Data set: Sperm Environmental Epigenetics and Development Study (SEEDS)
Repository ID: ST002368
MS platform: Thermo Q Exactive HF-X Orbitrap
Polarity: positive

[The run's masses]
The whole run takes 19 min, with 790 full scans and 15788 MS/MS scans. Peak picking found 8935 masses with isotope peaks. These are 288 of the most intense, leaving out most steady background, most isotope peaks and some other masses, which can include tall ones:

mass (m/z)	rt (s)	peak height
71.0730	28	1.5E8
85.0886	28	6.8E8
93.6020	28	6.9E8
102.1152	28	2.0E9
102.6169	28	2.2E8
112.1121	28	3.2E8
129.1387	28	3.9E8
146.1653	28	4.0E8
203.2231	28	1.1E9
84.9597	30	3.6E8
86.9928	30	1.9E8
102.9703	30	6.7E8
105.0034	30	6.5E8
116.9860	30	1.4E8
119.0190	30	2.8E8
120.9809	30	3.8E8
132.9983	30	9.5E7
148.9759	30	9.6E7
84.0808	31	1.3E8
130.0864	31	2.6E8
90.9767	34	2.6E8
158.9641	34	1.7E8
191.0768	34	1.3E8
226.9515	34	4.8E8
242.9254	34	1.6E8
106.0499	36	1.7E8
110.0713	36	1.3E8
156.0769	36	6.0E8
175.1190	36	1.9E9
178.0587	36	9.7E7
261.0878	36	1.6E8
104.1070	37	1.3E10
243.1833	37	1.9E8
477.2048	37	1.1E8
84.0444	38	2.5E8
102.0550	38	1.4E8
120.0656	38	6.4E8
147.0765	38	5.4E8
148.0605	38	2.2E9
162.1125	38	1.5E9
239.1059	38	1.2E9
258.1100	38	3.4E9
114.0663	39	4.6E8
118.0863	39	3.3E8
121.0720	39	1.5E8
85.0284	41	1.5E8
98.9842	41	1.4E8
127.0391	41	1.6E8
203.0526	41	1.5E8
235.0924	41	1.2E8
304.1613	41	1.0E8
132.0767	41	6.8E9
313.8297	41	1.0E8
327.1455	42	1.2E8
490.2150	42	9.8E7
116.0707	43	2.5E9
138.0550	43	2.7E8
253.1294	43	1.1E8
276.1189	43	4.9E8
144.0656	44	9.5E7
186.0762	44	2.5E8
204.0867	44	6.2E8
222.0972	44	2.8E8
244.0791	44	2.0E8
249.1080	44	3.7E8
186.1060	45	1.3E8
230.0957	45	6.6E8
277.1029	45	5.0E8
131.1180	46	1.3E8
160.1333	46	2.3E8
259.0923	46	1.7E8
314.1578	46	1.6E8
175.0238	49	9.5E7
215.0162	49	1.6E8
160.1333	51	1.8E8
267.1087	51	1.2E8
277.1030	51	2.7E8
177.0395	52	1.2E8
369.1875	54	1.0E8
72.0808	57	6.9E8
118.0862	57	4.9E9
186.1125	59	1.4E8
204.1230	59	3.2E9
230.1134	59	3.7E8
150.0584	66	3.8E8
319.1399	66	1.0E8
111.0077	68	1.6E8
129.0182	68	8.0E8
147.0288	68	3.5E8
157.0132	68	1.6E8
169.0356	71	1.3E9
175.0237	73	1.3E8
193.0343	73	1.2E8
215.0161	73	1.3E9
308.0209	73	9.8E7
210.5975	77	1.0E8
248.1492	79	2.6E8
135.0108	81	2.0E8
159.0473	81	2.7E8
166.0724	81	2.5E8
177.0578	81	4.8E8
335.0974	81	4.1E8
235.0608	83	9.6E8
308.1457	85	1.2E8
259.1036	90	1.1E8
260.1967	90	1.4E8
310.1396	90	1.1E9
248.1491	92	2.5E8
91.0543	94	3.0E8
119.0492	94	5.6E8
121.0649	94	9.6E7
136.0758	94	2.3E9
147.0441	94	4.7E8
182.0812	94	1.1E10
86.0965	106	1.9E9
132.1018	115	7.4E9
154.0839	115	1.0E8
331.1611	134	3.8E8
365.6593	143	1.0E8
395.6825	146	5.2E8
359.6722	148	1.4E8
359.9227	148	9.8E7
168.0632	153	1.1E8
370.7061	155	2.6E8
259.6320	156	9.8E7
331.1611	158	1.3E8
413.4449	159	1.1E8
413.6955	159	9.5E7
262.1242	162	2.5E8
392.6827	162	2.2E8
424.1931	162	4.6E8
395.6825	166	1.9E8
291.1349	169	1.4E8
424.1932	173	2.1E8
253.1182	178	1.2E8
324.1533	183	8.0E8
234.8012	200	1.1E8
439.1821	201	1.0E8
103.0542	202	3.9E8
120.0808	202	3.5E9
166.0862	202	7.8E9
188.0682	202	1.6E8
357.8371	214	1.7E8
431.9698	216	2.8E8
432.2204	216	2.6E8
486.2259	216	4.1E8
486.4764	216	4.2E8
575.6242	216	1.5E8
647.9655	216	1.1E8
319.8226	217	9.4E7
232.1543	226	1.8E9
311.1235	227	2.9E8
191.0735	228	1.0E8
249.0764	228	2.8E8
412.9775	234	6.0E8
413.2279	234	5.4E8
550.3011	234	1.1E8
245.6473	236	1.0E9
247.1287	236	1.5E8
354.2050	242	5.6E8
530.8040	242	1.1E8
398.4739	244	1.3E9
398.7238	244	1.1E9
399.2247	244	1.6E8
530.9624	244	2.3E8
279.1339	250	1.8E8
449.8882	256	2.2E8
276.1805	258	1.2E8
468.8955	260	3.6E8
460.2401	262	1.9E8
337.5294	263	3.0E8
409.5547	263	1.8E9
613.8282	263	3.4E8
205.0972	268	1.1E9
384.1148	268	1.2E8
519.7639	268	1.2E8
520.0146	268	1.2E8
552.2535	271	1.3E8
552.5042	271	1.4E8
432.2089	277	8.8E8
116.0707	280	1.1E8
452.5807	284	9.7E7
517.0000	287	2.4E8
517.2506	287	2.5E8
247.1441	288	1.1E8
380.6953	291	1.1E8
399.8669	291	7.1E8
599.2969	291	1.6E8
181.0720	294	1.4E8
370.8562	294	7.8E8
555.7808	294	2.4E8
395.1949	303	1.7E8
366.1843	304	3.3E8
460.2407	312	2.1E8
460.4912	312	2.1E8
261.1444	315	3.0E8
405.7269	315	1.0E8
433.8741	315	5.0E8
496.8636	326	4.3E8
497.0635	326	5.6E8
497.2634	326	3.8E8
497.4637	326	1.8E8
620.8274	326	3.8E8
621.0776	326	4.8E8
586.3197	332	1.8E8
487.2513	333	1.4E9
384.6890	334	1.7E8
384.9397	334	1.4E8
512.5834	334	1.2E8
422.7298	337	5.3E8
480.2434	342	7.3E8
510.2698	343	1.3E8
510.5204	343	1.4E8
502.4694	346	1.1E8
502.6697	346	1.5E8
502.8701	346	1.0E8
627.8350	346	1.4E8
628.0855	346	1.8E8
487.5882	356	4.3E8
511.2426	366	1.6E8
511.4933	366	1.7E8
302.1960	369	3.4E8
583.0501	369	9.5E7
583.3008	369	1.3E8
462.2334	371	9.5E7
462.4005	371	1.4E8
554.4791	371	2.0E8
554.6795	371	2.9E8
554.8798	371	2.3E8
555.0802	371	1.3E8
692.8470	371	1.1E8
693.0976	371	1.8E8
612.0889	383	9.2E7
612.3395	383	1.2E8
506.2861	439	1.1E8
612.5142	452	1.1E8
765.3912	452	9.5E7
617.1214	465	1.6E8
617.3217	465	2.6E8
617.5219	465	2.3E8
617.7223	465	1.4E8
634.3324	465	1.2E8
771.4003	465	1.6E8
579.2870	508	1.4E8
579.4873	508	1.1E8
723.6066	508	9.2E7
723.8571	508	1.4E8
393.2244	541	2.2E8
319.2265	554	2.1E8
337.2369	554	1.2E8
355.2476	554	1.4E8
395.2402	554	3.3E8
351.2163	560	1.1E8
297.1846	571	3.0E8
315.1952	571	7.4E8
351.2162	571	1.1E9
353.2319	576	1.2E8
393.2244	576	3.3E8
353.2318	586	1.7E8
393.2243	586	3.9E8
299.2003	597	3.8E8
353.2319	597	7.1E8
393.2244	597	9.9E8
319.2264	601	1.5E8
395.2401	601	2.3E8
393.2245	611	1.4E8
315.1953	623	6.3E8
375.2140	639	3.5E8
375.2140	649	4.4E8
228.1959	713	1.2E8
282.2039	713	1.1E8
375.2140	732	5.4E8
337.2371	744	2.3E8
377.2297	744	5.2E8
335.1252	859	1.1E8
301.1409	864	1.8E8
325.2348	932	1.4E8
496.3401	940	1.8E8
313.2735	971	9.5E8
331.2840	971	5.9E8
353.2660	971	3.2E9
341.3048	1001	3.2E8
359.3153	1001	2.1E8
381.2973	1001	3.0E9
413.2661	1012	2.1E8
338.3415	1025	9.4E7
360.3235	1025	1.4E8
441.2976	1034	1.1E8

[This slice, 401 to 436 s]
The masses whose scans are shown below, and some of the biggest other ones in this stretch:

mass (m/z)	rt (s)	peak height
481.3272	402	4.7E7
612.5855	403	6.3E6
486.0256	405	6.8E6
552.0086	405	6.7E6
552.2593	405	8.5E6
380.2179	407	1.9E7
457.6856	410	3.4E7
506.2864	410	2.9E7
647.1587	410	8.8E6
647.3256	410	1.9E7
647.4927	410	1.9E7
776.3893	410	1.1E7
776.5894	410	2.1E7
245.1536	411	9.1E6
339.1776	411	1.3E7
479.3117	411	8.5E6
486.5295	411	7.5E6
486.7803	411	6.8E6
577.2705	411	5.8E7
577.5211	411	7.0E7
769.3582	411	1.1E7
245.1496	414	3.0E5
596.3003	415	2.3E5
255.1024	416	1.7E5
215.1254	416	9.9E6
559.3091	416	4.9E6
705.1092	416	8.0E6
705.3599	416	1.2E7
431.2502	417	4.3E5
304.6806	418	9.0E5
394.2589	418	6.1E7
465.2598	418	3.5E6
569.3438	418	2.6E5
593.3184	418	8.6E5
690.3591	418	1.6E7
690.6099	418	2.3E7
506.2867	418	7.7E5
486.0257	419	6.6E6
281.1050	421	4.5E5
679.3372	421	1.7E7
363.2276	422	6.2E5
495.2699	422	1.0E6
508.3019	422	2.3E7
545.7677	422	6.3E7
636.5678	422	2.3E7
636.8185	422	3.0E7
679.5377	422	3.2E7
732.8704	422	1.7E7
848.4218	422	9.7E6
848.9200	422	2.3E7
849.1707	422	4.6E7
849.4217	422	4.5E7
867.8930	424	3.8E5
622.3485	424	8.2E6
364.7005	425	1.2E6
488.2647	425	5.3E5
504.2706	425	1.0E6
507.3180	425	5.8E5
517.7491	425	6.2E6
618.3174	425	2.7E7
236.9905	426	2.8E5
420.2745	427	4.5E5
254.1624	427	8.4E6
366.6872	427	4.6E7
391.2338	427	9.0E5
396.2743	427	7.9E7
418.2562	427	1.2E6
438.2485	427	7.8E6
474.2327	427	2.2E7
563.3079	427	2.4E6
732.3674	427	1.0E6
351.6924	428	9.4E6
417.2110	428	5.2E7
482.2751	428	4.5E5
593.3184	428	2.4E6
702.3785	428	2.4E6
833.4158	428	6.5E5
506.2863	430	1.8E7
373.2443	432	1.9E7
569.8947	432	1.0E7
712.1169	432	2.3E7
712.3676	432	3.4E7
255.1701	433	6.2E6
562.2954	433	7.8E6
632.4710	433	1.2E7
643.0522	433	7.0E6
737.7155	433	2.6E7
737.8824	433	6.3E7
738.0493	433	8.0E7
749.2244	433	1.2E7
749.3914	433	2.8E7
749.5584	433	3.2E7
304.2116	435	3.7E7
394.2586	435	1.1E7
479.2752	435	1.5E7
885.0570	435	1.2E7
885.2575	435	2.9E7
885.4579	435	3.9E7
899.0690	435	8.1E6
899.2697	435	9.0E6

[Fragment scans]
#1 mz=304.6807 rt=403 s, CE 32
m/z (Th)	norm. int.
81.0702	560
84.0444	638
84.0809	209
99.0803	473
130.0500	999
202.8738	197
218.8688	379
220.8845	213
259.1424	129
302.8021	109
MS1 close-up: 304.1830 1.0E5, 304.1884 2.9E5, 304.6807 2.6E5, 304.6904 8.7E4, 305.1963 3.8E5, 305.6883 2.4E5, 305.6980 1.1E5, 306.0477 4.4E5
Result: Small ions: 99.0803 C6H11O+, 84.0809 C5H10N+, 84.0444 C4H6NO+, 81.0702 C6H9+. The spectrum may be mixed.

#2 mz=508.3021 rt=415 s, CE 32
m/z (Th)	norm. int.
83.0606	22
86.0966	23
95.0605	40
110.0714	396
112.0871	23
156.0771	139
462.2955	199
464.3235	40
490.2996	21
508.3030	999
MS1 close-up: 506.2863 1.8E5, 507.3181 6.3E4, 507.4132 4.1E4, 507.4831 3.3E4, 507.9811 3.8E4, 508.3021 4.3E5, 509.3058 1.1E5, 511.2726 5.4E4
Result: Ion formula probably C26H42N3O7+. Estimated probability 0.75.
Peak formulas, by exact mass: 83.0606 = C4H7N2+; 86.0966 = C5H12N+; 95.0605 = C5H7N2+; 110.0714 = C5H8N3+; 112.0871 = C5H10N3+; 156.0771 = C6H10N3O2+; 462.2955 = C25H40N3O5+ loss of CH2O2; 508.3030 = C26H42N3O7+ (precursor)

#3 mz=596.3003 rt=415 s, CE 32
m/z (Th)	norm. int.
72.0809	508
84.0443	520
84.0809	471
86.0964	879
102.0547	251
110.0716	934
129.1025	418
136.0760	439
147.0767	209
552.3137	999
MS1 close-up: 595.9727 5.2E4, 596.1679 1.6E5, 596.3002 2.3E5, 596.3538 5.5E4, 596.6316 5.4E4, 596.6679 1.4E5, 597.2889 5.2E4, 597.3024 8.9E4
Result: Small ions: 147.0767 C5H11N2O3+, 136.0760 C8H10NO+, 129.1025 C6H13N2O+, 110.0716 C5H8N3+, 102.0547 C4H8NO2+, 86.0964 C5H12N+, 84.0809 C5H10N+, 84.0443 C4H6NO+, 72.0809 C4H10N+. The spectrum may be mixed.

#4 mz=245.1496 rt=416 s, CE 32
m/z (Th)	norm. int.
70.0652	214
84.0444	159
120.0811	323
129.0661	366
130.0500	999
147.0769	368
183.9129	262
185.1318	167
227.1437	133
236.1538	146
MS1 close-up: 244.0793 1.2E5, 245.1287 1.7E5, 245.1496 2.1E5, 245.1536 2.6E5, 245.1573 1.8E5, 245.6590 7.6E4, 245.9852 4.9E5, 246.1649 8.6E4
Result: Small ions: 147.0769 C5H11N2O3+, 130.0500 C5H8NO3+, 129.0661 C5H9N2O2+, 84.0444 C4H6NO+, 70.0652 C4H8N+. The spectrum may be mixed.

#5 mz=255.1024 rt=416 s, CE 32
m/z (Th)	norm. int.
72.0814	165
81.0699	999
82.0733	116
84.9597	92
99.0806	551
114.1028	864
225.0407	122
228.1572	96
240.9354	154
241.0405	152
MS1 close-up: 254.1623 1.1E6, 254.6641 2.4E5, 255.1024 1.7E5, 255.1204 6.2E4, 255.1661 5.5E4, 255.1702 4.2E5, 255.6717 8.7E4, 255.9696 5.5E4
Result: Formula candidates: C9H15N6OS+ 0.13. Small ions: 114.1028 C5H12N3+, 99.0806 C6H11O+, 81.0699 C6H9+, 72.0814 C4H10N+. The spectrum may be mixed.

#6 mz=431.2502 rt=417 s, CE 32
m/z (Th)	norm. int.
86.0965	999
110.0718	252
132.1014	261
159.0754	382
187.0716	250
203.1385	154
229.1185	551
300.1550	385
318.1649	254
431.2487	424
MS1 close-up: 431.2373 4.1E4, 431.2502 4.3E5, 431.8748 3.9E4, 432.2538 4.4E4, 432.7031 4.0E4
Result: Ion C19H35N4O7+, likely [M+H]+ of C19H34N4O7; structure open. Estimated probability 0.99.
Peak formulas, by exact mass: 86.0965 = C5H12N+; 110.0718 = C5H8N3+; 132.1014 = C6H14NO2+; 187.0716 = C7H11N2O4+; 203.1385 = C9H19N2O3+; 229.1185 = C10H17N2O4+; 300.1550 = C13H22N3O5+ loss of C6H13NO2; 431.2487 = C19H35N4O7+ (precursor)

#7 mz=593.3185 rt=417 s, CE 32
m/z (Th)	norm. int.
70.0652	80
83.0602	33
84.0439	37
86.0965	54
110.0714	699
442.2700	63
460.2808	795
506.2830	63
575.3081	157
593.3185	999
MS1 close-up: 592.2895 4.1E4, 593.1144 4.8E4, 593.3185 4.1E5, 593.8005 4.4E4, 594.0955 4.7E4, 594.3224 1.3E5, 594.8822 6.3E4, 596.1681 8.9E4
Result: Formula candidates: C29H45N4O9+ 0.59; C21H49N6O11S+ 0.09. If right, neutral C29H44N4O9, [M+H]+. If C29H45N4O9+: assigned product ions: 575.3081 C29H43N4O8+, 460.2808 C25H38N3O5+, 442.2700 C25H36N3O4+, 110.0714 C5H8N3+, 86.0965 C5H12N+, 84.0439 C4H6NO+, 83.0602 C4H7N2+, 70.0652 C4H8N+. Neutral losses: H2O to 575.3081.

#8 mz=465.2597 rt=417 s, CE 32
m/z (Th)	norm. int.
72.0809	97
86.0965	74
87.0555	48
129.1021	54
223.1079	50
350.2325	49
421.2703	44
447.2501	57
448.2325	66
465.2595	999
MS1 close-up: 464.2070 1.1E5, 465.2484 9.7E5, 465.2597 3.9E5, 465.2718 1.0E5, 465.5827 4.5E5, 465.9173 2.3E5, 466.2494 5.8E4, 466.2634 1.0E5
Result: Composition C24H37N2O7+; not identified further. Estimated probability 0.99.
Peak formulas, by exact mass: 72.0809 = C4H10N+; 86.0965 = C5H12N+; 87.0555 = C3H7N2O+; 129.1021 = C6H13N2O+; 223.1079 = C11H15N2O3+; 350.2325 = C20H32NO4+ loss of C4H5NO3; 421.2703 = C23H37N2O5+ loss of CO2; 447.2501 = C24H35N2O6+ loss of H2O; 448.2325 = C24H34NO7+ loss of NH3; 465.2595 = C24H37N2O7+ (precursor)

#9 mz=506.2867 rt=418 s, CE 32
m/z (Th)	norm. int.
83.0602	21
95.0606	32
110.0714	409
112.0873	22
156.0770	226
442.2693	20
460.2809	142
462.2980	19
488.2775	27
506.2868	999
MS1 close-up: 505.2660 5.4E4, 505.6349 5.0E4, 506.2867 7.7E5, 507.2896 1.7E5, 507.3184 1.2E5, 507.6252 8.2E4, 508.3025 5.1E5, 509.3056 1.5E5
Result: Ion C26H40N3O7+, likely [M+H]+ of C26H39N3O7; structure open. Estimated probability 0.86.
Peak formulas, by exact mass: 83.0602 = C4H7N2+; 95.0606 = C5H7N2+; 110.0714 = C5H8N3+; 112.0873 = C5H10N3+; 156.0770 = C6H10N3O2+; 442.2693 = C25H36N3O4+ loss of CH2O2 + H2O; 460.2809 = C25H38N3O5+ loss of CH2O2; 462.2980 = C25H40N3O5+ loss of CO2; 488.2775 = C26H38N3O6+ loss of H2O; 506.2868 = C26H40N3O7+ (precursor)

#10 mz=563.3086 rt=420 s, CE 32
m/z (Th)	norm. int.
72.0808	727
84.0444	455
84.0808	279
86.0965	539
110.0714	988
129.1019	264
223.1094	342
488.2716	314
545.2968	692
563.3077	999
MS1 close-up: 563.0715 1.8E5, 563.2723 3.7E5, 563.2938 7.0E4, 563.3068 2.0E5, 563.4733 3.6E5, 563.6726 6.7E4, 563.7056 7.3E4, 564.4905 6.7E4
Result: Small ions: 110.0714 C5H8N3+, 86.0965 C5H12N+, 84.0808 C5H10N+, 84.0444 C4H6NO+, 72.0808 C4H10N+. The spectrum may be mixed.

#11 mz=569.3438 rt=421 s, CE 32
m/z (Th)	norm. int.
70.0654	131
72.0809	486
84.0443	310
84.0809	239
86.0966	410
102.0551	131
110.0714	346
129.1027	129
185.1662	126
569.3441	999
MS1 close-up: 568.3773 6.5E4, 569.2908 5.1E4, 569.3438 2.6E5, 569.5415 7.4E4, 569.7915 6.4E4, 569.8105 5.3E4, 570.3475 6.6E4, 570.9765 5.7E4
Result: Small ions: 129.1027 C6H13N2O+, 110.0714 C5H8N3+, 102.0551 C4H8NO2+, 86.0966 C5H12N+, 84.0809 C5H10N+, 84.0443 C4H6NO+, 72.0809 C4H10N+, 70.0654 C4H8N+. The spectrum may be mixed.

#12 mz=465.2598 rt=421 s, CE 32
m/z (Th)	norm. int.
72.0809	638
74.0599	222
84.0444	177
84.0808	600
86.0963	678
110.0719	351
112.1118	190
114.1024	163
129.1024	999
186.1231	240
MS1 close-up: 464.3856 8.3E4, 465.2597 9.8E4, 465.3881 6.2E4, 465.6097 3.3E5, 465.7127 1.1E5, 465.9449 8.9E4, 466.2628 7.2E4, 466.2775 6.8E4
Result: Small ions: 129.1024 C6H13N2O+, 114.1024 C5H12N3+, 112.1118 C7H14N+, 86.0963 C5H12N+, 84.0808 C5H10N+, 84.0444 C4H6NO+, 74.0599 C3H8NO+, 72.0809 C4H10N+. The spectrum may be mixed.

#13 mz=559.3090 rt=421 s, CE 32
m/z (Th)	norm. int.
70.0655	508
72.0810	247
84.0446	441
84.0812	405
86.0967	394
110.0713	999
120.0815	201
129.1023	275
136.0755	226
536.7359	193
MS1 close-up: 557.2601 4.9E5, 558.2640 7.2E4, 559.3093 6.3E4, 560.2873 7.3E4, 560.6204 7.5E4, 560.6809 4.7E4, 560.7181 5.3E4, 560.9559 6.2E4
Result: Ion C24H43N6O9+, likely [M+H]+ of C24H42N6O9; structure open. Estimated probability 0.90. Likely class: Carboxylic acids and derivatives. A better scan would help confirm this.
Peak formulas, by exact mass: 70.0655 = C4H8N+; 72.0810 = C4H10N+; 84.0446 = C4H6NO+; 84.0812 = C5H10N+; 86.0967 = C5H12N+; 110.0713 = C5H8N3+; 120.0815 = C8H10N+; 129.1023 = C6H13N2O+; 136.0755 = C8H10NO+
Structure candidates for C24H42N6O9 [M+H]+, most likely first: CC(C)C(NC(=O)C(CCC(=O)O)NC(=O)C(NC(=O)C(NC(=O)C(N)CC(N)=O)C(C)C)C(C)C)C(=O)O (in silico) (12%); not listed (88%)

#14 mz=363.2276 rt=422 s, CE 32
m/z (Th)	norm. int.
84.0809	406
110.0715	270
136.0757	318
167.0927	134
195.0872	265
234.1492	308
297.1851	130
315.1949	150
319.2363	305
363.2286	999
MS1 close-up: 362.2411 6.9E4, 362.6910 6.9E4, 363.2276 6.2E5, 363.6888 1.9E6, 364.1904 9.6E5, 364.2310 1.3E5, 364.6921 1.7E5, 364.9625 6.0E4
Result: Ion formula probably C20H31N2O4+. Estimated probability 0.61. The spectrum may be mixed.
Peak formulas, by exact mass: 84.0809 = C5H10N+; 136.0757 = C8H10NO+; 234.1492 = C14H20NO2+ loss of C6H11NO2; 363.2286 = C20H31N2O4+ (precursor)

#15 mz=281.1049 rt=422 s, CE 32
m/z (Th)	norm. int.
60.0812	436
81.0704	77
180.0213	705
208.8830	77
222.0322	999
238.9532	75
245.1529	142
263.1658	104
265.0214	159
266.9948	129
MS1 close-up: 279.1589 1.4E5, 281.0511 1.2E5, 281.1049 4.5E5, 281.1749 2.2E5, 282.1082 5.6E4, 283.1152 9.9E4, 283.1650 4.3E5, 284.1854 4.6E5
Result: Ion C14H18ClN2O2+, likely [M]+ of C14H18ClN2O2; structure open. Estimated probability 0.80.
Peak formulas, by exact mass: 60.0812 = C3H10N+; 81.0704 = C6H9+; 180.0213 = C9H7ClNO+ loss of C5H11NO; 222.0322 = C11H9ClNO2+ loss of C3H9N
Structure candidates for C14H18ClN2O2 [M]+, most likely first: C[N+](C)(C)C(Cc1c[nH]c2ccc(Cl)cc12)C(=O)O (in silico) (7%); C[N+](C)(C)C(Cc1c[nH]c2c(Cl)cccc12)C(=O)O (in silico) (5%); not listed (88%)

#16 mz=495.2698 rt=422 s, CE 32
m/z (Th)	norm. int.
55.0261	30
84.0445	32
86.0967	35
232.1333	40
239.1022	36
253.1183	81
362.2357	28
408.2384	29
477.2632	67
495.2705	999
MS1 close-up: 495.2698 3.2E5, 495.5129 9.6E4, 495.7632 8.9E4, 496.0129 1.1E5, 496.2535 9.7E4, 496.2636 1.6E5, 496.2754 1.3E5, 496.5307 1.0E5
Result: Small ions: 86.0967 C5H12N+, 84.0445 C4H6NO+. The spectrum may be mixed.

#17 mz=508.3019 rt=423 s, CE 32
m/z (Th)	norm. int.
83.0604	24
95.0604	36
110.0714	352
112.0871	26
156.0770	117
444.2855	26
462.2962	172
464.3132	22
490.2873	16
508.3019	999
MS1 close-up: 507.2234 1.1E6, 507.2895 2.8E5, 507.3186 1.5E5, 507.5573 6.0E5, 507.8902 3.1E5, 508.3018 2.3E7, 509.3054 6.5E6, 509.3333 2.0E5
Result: Ion formula probably C26H42N3O7+. Estimated probability 0.75.
Peak formulas, by exact mass: 83.0604 = C4H7N2+; 95.0604 = C5H7N2+; 110.0714 = C5H8N3+; 112.0871 = C5H10N3+; 156.0770 = C6H10N3O2+; 444.2855 = C25H38N3O4+ loss of CH2O2 + H2O; 462.2962 = C25H40N3O5+ loss of CH2O2; 464.3132 = C25H42N3O5+ loss of CO2; 508.3019 = C26H42N3O7+ (precursor)

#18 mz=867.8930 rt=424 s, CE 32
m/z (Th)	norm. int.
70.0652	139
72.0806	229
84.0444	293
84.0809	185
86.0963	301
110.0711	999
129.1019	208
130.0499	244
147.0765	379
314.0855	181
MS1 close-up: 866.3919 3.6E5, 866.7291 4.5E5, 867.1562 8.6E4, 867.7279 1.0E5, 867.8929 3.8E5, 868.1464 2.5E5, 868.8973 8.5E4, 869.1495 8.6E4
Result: Small ions: 147.0765 C5H11N2O3+, 130.0499 C5H8NO3+, 129.1019 C6H13N2O+, 110.0711 C5H8N3+, 86.0963 C5H12N+, 84.0809 C5H10N+, 84.0444 C4H6NO+, 72.0806 C4H10N+, 70.0652 C4H8N+. The spectrum may be mixed.

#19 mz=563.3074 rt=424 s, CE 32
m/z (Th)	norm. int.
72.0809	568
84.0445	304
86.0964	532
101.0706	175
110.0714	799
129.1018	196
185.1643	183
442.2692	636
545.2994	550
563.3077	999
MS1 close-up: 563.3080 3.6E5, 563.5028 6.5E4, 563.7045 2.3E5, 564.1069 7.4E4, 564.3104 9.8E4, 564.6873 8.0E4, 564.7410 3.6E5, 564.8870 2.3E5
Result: Ion formula probably C28H43N4O8+. Estimated probability 0.59.
Peak formulas, by exact mass: 72.0809 = C4H10N+; 84.0445 = C4H6NO+; 86.0964 = C5H12N+; 101.0706 = C4H9N2O+; 110.0714 = C5H8N3+; 129.1018 = C6H13N2O+; 185.1643 = C10H21N2O+; 442.2692 = C25H36N3O4+ loss of C3H7NO4; 545.2994 = C28H41N4O7+ loss of H2O; 563.3077 = C28H43N4O8+ (precursor)

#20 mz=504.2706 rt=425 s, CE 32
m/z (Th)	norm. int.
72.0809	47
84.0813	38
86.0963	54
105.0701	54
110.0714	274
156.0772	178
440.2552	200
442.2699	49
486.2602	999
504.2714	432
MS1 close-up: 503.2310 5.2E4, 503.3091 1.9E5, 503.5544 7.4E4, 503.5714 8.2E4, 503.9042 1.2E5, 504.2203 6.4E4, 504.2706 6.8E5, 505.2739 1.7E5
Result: Ion C26H38N3O7+, likely [M+H]+ of C26H37N3O7; structure open. Estimated probability 0.75.
Peak formulas, by exact mass: 72.0809 = C4H10N+; 86.0963 = C5H12N+; 105.0701 = C8H9+; 110.0714 = C5H8N3+; 156.0772 = C6H10N3O2+; 440.2552 = C25H34N3O4+ loss of CH2O2 + H2O; 442.2699 = C25H36N3O4+ loss of CH2O3; 486.2602 = C26H36N3O6+ loss of H2O; 504.2714 = C26H38N3O7+ (precursor)

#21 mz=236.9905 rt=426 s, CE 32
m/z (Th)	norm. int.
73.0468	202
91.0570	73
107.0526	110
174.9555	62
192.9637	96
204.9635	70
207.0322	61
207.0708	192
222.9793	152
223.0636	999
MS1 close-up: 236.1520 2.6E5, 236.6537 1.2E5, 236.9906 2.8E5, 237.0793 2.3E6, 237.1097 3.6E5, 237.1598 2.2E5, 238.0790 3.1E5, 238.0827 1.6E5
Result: Reads as siloxane background ion. Estimated probability 0.95. The spectrum may be mixed.

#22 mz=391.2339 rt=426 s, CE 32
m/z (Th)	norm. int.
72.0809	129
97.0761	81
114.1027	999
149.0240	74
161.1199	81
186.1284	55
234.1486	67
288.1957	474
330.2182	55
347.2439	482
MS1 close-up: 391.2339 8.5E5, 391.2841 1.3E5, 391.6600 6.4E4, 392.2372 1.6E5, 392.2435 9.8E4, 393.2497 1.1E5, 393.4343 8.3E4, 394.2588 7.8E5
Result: Formula candidates: C20H31N4O4+ 0.77. If right, neutral C20H30N4O4, [M+H]+. If C20H31N4O4+: assigned product ions: 347.2439 C19H31N4O2+, 330.2182 C19H28N3O2+, 288.1957 C18H26NO2+, 234.1486 C14H20NO2+, 186.1284 C13H16N+, 149.0240 C8H5O3+, 114.1027 C5H12N3+, 97.0761 C5H9N2+, 72.0809 C4H10N+. Neutral losses: CO2 to 347.2439.

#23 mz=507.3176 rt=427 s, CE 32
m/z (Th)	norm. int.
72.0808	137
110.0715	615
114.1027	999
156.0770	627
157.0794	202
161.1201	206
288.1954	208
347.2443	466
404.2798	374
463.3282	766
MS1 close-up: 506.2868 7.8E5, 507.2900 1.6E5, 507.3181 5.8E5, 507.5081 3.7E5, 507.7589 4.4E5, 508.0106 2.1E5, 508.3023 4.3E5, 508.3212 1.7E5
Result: Ion formula probably C26H43N4O6+. This ion alone may not settle the call. Estimated probability 0.58. The spectrum may be mixed.
Peak formulas, by exact mass: 72.0808 = C4H10N+; 110.0715 = C5H8N3+; 114.1027 = C5H12N3+; 156.0770 = C6H10N3O2+; 161.1201 = C11H15N+•; 288.1954 = C18H26NO2+; 404.2798 = C24H38NO4+ loss of C2H5N3O2; 463.3282 = C25H43N4O4+ loss of CO2

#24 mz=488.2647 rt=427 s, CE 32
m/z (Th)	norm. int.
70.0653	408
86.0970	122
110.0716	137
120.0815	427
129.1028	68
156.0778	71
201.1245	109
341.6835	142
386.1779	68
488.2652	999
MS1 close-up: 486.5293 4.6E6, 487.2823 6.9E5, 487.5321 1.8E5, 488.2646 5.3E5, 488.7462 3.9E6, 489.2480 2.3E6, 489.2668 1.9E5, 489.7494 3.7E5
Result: Ion C27H38NO7+, likely [M+H]+ of C27H37NO7; structure open. A better scan would help confirm this. Estimated probability 0.71. The spectrum may be mixed.
Peak formulas, by exact mass: 70.0653 = C4H8N+; 86.0970 = C5H12N+; 120.0815 = C8H10N+; 488.2652 = C27H38NO7+ (precursor)

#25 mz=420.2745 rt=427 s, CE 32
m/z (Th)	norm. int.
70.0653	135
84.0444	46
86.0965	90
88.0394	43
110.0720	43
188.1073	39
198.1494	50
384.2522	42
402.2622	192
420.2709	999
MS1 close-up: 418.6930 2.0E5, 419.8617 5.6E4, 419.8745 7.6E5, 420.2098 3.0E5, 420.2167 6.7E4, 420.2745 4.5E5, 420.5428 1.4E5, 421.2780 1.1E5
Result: Small ions: 88.0394 C3H6NO2+, 86.0965 C5H12N+, 84.0444 C4H6NO+, 70.0653 C4H8N+. The spectrum may be mixed.

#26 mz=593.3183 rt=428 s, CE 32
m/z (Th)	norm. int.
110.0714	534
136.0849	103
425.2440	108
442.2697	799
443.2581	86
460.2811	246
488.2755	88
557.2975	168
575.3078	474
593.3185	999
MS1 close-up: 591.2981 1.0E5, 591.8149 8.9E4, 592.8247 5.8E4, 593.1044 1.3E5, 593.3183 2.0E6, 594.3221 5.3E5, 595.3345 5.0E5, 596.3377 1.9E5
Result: Formula candidates: C29H45N4O9+ 0.64. If right, neutral C29H44N4O9, [M+H]+. If C29H45N4O9+: peaks explained: 575.3078 C29H43N4O8+, 557.2975 C29H41N4O7+, 488.2755 C26H38N3O6+, 460.2811 C25H38N3O5+, 442.2697 C25H36N3O4+, 425.2440 C25H33N2O4+, 110.0714 C5H8N3+. Neutral losses: H2O to 575.3078, 2 H2O to 557.2975.

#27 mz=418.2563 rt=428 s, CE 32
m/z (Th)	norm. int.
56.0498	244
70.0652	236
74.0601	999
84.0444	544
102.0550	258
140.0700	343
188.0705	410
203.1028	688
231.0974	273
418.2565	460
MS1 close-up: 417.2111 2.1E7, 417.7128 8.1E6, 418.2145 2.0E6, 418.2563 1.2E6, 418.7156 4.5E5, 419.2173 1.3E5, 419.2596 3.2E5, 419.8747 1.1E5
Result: Composition C22H37NNaO5+; not identified further. This ion alone may not settle the call. Estimated probability 0.97.
Peak formulas, by exact mass: 56.0498 = C3H6N+; 70.0652 = C4H8N+; 74.0601 = C3H8NO+; 84.0444 = C4H6NO+; 102.0550 = C4H8NO2+; 140.0700 = C7H10NO2+; 188.0705 = C11H10NO2+; 418.2565 = C22H37NNaO5+ (precursor)

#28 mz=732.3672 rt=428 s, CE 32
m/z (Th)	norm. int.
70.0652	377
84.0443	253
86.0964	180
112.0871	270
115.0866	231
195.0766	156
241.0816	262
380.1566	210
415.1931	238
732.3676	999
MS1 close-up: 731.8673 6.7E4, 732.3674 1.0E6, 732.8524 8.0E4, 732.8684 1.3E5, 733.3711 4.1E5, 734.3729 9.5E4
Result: Small ions: 115.0866 C5H11N2O+, 112.0871 C5H10N3+, 86.0964 C5H12N+, 84.0443 C4H6NO+, 70.0652 C4H8N+.

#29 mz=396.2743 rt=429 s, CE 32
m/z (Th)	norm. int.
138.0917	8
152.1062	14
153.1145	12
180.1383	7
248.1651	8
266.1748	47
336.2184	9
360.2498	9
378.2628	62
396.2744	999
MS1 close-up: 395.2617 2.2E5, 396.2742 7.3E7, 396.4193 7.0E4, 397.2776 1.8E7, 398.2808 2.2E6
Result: Composition C22H38NO5+; not identified further. Estimated probability 0.99.
Peak formulas, by exact mass: 138.0917 = C8H12NO+; 152.1062 = C9H14NO+; 180.1383 = C11H18NO+; 248.1651 = C15H22NO2+ loss of C7H16O3; 266.1748 = C15H24NO3+ loss of C7H14O2; 336.2184 = C19H30NO4+ loss of C3H8O; 396.2744 = C22H38NO5+ (precursor)

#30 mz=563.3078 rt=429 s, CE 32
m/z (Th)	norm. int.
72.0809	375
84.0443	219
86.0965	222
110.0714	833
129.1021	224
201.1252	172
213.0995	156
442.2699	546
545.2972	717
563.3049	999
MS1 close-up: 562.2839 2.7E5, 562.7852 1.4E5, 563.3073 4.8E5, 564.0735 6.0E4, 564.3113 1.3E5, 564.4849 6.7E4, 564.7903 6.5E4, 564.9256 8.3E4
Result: Ion formula probably C28H43N4O8+. Estimated probability 0.59.
Peak formulas, by exact mass: 72.0809 = C4H10N+; 84.0443 = C4H6NO+; 86.0965 = C5H12N+; 110.0714 = C5H8N3+; 129.1021 = C6H13N2O+; 201.1252 = C12H15N3+•; 213.0995 = C10H15NO4+•; 442.2699 = C25H36N3O4+ loss of C3H7NO4; 545.2972 = C28H41N4O7+ loss of H2O; 563.3049 = C28H43N4O8+ (precursor)

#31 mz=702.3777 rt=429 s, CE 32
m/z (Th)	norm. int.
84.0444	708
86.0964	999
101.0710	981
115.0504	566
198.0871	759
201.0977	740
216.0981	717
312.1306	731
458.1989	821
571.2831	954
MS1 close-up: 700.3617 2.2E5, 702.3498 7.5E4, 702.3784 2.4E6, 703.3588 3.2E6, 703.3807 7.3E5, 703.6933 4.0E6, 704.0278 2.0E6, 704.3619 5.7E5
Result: Formula candidates: C38H49FN7O5+ 0.48; C35H50F2N7O6+ 0.48. Small ions: 115.0504 C4H7N2O2+, 101.0710 C4H9N2O+, 86.0964 C5H12N+, 84.0444 C4H6NO+.

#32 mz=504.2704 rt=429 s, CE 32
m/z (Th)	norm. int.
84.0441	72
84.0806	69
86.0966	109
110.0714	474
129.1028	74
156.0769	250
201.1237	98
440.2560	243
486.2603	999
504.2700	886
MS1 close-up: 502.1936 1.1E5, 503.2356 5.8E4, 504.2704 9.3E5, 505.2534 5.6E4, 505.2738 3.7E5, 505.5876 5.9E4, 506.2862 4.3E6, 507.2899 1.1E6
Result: Ion C26H38N3O7+, likely [M+H]+ of C26H37N3O7; structure open. Estimated probability 0.74.
Peak formulas, by exact mass: 84.0441 = C4H6NO+; 84.0806 = C5H10N+; 86.0966 = C5H12N+; 110.0714 = C5H8N3+; 129.1028 = C6H13N2O+; 156.0769 = C6H10N3O2+; 201.1237 = C9H17N2O3+; 440.2560 = C25H34N3O4+ loss of CH2O2 + H2O; 486.2603 = C26H36N3O6+ loss of H2O; 504.2700 = C26H38N3O7+ (precursor)

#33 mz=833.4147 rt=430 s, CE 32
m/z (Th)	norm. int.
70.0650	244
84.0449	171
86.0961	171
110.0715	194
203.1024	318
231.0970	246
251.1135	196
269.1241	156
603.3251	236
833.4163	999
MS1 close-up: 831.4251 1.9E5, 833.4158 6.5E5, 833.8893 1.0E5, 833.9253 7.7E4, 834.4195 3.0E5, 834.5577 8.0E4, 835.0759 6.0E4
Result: Ion C37H57N10O12+, likely [M+H]+ of C37H56N10O12; structure open. Estimated probability 0.80.
Peak formulas, by exact mass: 70.0650 = C4H8N+; 84.0449 = C4H6NO+; 86.0961 = C5H12N+; 110.0715 = C5H8N3+; 203.1024 = C8H15N2O4+; 231.0970 = C9H15N2O5+; 833.4163 = C37H57N10O12+ (precursor)

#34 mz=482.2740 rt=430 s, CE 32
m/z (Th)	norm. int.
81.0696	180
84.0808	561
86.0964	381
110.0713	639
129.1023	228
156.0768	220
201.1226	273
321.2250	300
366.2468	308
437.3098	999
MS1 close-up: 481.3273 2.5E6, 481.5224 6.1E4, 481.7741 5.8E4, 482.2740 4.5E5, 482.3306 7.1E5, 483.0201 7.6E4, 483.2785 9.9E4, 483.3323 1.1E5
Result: Small ions: 156.0768 C6H10N3O2+, 129.1023 C6H13N2O+, 110.0713 C5H8N3+, 86.0964 C5H12N+, 84.0808 C5H10N+, 81.0696 C6H9+. The spectrum may be mixed.

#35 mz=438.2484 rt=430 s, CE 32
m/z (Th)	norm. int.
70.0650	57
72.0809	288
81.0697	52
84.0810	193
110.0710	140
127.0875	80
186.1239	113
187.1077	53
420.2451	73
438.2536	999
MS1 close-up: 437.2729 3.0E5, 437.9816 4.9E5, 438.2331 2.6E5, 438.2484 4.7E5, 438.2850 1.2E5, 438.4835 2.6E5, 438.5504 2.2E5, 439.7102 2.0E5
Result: Small ions: 110.0710 C5H8N3+, 84.0810 C5H10N+, 81.0697 C6H9+, 72.0809 C4H10N+, 70.0650 C4H8N+. The spectrum may be mixed.

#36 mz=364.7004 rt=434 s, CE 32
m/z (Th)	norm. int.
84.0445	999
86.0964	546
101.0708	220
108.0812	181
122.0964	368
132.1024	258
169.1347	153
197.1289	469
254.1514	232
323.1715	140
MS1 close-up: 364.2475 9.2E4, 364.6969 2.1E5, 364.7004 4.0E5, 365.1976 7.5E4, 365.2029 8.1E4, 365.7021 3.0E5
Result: Small ions: 132.1024 C6H14NO2+, 122.0964 C8H12N+, 108.0812 C7H10N+, 101.0708 C4H9N2O+, 86.0964 C5H12N+, 84.0445 C4H6NO+. The spectrum may be mixed.

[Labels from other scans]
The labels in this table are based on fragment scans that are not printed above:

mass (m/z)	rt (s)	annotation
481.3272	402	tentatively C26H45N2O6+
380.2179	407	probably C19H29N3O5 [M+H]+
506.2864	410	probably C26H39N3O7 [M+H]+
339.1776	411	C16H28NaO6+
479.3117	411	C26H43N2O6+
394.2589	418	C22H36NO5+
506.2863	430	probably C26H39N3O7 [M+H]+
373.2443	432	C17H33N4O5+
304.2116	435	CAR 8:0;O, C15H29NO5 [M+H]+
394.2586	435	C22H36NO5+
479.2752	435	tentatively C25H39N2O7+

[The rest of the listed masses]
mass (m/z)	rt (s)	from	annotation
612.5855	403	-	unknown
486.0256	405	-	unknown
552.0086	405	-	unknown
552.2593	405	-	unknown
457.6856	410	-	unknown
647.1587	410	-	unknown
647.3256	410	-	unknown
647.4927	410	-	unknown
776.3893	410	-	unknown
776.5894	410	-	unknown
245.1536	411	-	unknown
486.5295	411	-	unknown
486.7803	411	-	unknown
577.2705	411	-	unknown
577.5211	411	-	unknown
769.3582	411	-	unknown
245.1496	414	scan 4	unknown
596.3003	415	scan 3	unknown
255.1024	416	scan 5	unknown
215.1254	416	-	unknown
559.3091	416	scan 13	probably C24H42N6O9 [M+H]+
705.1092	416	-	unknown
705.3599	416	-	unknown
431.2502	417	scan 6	probably C19H34N4O7 [M+H]+
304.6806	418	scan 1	unknown
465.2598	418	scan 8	C24H37N2O7+
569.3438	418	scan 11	unknown
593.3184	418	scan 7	unknown
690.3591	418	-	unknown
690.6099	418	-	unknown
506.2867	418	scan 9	probably C26H39N3O7 [M+H]+
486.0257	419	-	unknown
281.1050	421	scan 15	probably C14H18ClN2O2 [M]+
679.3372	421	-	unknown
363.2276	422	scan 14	tentatively C20H31N2O4+ (the spectrum may be mixed)
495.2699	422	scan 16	unknown
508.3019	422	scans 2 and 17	tentatively C26H42N3O7+
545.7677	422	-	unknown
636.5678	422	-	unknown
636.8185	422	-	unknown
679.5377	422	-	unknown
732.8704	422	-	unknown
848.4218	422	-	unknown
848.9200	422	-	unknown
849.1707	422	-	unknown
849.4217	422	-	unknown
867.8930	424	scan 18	unknown
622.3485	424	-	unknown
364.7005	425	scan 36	unknown
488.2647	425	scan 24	probably C27H37NO7 [M+H]+ (the spectrum may be mixed)
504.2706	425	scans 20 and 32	probably C26H37N3O7 [M+H]+
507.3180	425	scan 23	tentatively C26H43N4O6+ (the spectrum may be mixed)
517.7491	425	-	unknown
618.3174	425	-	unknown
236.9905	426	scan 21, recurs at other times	probably a siloxane background ion (perhaps background, or a peak's tail)
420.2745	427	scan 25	unknown
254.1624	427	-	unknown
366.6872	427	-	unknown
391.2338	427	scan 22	unknown
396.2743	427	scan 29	C22H38NO5+
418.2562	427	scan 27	probably C22H37NNaO5+
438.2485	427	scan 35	unknown
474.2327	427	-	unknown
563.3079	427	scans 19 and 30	tentatively C28H43N4O8+
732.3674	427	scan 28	unknown
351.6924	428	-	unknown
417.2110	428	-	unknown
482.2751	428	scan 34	unknown
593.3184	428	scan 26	unknown
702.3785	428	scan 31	unknown
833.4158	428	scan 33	probably C37H56N10O12 [M+H]+
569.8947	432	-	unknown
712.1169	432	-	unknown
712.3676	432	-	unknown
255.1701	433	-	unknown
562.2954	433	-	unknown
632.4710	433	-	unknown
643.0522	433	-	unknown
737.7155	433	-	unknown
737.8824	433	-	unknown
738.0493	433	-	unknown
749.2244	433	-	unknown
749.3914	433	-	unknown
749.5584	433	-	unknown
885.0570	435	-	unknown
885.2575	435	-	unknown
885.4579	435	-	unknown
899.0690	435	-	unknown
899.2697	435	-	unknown